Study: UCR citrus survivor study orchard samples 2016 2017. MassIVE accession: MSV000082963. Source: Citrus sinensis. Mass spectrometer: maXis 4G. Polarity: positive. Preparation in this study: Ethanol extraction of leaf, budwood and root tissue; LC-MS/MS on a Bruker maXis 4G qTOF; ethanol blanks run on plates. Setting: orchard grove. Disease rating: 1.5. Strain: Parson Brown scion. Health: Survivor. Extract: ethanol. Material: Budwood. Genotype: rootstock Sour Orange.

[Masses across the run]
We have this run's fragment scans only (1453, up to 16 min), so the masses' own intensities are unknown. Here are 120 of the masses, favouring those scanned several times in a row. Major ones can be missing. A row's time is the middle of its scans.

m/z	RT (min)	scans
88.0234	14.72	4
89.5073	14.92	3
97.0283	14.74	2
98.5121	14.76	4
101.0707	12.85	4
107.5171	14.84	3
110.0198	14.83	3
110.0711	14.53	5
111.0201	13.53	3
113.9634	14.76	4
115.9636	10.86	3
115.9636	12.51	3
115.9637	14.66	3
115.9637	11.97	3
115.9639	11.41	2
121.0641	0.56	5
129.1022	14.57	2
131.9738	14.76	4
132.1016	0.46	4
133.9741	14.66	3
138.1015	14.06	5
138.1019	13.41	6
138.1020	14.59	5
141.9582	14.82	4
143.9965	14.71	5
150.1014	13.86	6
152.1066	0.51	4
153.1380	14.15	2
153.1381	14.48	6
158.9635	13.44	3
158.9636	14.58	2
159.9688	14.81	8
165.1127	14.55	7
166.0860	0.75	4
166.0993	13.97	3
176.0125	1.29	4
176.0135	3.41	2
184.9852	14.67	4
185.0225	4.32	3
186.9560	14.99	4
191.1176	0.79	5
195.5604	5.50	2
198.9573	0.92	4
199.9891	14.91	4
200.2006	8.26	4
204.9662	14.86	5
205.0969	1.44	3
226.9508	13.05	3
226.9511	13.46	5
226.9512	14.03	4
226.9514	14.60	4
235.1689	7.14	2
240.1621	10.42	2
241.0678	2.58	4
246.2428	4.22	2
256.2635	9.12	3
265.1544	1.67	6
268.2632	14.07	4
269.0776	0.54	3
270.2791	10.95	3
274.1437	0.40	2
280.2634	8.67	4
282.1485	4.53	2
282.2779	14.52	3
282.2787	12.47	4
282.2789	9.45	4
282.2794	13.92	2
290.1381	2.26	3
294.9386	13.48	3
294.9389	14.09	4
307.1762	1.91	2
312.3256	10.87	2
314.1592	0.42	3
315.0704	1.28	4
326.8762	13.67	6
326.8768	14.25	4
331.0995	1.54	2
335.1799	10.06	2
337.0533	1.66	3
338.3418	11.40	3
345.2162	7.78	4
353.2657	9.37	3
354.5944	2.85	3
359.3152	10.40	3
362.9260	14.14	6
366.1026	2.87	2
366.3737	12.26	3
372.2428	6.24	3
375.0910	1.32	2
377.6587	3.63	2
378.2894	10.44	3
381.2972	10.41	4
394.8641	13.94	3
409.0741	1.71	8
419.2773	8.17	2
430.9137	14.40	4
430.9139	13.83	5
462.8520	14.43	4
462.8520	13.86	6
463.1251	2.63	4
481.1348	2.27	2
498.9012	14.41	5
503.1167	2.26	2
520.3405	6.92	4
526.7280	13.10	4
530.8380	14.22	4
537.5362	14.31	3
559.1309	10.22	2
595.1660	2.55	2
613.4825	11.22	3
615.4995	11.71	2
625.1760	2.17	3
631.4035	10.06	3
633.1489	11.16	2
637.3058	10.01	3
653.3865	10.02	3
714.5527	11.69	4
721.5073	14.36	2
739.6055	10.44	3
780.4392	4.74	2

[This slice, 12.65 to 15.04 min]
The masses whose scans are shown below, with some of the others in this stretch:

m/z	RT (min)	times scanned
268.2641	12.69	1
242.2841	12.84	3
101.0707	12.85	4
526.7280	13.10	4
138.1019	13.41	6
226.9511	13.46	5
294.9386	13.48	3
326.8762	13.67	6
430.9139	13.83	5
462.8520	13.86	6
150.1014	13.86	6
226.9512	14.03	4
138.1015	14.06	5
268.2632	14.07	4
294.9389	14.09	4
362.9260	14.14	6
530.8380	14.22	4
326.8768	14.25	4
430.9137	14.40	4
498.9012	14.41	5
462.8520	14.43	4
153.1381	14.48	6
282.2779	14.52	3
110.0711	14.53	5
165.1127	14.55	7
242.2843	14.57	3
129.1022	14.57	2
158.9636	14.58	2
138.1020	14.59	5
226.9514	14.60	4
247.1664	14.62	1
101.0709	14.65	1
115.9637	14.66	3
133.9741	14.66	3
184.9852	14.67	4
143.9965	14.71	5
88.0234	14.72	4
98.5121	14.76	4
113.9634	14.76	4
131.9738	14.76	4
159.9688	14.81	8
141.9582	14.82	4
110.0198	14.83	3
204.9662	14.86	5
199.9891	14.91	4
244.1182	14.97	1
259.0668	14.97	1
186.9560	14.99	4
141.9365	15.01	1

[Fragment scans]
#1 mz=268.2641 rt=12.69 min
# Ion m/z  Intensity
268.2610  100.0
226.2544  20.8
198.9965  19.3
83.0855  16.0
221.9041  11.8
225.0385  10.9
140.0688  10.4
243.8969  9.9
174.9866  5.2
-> Ion formula probably C17H34NO+.

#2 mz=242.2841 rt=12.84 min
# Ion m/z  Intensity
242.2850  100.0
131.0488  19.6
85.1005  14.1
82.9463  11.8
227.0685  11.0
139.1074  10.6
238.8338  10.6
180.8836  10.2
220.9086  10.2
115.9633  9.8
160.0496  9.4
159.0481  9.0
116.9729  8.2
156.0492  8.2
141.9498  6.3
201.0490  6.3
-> Ion formula probably C16H36N+.

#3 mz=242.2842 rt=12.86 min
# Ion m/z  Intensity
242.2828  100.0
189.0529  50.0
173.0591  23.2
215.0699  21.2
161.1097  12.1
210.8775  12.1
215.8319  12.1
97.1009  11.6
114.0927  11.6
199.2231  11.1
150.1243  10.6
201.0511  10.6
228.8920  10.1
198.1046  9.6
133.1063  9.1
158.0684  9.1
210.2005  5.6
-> Ion formula probably C16H36N+. Much of the strong signal is not assigned to this ion.

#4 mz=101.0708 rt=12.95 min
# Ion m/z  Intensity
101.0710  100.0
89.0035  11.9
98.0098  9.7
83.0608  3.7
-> Likely formula C4H8N2O ([M+H]+, ion C4H9N2O+).

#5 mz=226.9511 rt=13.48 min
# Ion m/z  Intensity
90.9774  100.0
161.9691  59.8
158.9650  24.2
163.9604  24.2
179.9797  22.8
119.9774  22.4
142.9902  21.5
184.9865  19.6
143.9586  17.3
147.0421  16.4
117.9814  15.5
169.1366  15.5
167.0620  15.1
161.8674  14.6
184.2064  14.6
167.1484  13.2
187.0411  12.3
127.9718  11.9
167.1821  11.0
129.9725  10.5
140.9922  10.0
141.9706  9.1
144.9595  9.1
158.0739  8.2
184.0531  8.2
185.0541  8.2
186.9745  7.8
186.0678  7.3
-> Likely salt cluster ion. A better scan would help confirm this. Estimated probability 0.78.

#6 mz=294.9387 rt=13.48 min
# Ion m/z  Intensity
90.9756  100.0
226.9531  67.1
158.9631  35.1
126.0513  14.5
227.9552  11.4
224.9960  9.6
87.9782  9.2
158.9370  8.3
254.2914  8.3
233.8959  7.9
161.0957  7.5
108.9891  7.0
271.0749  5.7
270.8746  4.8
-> Likely salt cluster ion. Estimated probability 0.97.

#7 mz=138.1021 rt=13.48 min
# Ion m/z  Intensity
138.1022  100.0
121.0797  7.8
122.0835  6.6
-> Likely formula C7H11N3 ([M+H]+, ion C7H12N3+).

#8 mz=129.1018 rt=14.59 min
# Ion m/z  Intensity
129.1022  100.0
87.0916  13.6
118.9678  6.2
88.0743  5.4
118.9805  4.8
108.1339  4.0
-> The ion is C6H13N2O+. A better scan would help confirm this. Estimated probability 0.98.
Fragment ions:
129.1022 C6H13N2O+ precursor
88.0743 C4H10NO+ (C2H3N lost)
87.0916 C4H11N2+ (C2H2O lost)

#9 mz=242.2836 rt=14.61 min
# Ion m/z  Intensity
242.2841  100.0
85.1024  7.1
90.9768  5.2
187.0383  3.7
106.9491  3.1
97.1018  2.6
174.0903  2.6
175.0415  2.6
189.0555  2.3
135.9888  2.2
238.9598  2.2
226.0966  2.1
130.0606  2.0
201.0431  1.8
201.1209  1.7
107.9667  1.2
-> The ion is C16H36N+.

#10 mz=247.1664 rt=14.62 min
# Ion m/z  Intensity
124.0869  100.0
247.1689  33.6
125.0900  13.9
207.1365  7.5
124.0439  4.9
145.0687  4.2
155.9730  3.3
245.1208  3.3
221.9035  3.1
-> Ion formula probably C12H19N6+. A better scan would help confirm this. Estimated probability 0.90.
Fragment ions:
247.1689 C12H19N6+ precursor
207.1365 C9H15N6+ (C3H4 lost)
124.0869 C6H10N3+ (C6H9N3 lost)

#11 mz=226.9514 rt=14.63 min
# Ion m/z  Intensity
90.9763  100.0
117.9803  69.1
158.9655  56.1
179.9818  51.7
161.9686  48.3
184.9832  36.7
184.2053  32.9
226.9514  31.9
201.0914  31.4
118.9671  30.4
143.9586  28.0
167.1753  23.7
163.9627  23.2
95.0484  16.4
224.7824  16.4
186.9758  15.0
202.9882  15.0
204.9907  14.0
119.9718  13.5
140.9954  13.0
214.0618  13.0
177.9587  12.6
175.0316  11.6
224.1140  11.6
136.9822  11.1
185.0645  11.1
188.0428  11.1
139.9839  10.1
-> Likely salt cluster ion. A better scan would help confirm this. Estimated probability 0.78.

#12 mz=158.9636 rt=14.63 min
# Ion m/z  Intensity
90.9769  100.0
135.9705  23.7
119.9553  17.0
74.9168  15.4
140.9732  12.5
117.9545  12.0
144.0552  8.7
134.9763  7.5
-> Likely salt cluster ion. A better scan would help confirm this. Estimated probability 0.71.

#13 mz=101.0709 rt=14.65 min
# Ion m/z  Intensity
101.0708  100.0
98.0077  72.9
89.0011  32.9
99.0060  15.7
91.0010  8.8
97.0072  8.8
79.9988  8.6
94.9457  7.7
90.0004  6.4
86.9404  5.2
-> Ion formula probably C4H9N2O+. A better scan would help confirm this. Much of the strong signal is not assigned to this ion.

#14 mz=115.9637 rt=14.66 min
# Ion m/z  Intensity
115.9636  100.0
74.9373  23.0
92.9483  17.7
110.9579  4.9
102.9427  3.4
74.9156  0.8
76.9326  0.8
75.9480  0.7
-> Likely inorganic or metal-containing ion. Estimated probability 0.80.

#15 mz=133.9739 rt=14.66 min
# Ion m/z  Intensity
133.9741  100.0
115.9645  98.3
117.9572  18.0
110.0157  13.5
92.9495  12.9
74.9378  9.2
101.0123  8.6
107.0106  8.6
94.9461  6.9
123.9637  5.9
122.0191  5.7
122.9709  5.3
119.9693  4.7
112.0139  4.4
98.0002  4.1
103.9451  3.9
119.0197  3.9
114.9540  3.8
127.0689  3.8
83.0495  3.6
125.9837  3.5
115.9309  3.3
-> Likely inorganic or metal-containing ion. Estimated probability 0.80.

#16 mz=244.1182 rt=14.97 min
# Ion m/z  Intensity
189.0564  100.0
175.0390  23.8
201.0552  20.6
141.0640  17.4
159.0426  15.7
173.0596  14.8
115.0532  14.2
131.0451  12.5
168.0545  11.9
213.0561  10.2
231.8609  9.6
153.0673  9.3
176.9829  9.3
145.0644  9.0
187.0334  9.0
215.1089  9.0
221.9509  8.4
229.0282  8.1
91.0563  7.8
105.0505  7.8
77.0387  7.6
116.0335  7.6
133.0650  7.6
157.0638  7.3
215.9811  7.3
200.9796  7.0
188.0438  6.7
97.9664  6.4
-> No formula scored well. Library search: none.

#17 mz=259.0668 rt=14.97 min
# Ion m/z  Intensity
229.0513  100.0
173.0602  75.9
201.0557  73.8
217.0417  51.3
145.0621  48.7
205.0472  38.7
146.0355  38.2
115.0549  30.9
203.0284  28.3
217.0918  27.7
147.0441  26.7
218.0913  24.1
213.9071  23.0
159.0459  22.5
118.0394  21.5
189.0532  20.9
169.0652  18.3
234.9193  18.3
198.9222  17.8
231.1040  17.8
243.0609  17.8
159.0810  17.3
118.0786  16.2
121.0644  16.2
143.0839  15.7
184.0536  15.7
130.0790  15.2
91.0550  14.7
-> No formula scored well. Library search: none.

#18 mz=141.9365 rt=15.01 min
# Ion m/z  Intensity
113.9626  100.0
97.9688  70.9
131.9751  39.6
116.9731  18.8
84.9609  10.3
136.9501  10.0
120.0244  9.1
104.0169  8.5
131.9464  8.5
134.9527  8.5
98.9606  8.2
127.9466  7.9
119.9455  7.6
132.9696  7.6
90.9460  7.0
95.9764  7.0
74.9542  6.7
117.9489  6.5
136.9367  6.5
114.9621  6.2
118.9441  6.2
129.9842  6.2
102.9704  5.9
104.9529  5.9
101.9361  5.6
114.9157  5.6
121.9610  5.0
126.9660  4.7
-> Likely inorganic or metal-containing ion. Estimated probability 0.80.

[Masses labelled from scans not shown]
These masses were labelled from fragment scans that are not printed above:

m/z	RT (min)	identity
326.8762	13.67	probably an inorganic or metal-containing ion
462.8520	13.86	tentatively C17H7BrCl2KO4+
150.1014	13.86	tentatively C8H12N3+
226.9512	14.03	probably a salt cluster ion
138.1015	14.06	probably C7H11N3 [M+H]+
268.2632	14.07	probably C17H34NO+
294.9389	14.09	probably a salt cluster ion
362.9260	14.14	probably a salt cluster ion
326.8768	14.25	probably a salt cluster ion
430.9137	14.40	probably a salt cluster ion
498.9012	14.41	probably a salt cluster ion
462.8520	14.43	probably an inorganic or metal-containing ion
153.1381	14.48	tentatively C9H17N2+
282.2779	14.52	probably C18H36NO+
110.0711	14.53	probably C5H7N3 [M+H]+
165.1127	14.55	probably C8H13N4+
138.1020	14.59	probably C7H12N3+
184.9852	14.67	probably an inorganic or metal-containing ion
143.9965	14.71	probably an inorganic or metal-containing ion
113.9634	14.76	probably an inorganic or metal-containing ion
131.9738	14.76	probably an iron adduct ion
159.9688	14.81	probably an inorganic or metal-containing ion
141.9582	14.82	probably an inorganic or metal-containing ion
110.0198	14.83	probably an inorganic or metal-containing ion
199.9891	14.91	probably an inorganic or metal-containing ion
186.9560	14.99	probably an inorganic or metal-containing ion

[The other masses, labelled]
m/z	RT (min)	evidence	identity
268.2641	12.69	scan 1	tentatively C17H34NO+
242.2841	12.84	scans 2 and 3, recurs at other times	tentatively C16H36N+ (perhaps background, or a peak's tail)
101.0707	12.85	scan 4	probably C4H8N2O [M+H]+
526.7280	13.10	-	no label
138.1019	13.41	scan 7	probably C7H11N3 [M+H]+
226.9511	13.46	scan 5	probably a salt cluster ion
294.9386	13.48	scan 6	probably a salt cluster ion
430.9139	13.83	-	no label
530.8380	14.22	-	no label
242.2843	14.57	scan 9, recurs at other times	probably C16H36N+ (perhaps background, or a peak's tail)
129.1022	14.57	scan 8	probably C6H13N2O+
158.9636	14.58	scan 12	probably a salt cluster ion
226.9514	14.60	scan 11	probably a salt cluster ion
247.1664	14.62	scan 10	tentatively C12H19N6+
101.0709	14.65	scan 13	tentatively C4H9N2O+ (the spectrum may be mixed)
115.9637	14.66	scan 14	probably an inorganic or metal-containing ion
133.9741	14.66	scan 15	probably an inorganic or metal-containing ion
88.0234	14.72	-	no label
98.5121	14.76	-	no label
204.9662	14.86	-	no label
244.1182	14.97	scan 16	no label
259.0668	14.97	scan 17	no label
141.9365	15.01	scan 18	probably an inorganic or metal-containing ion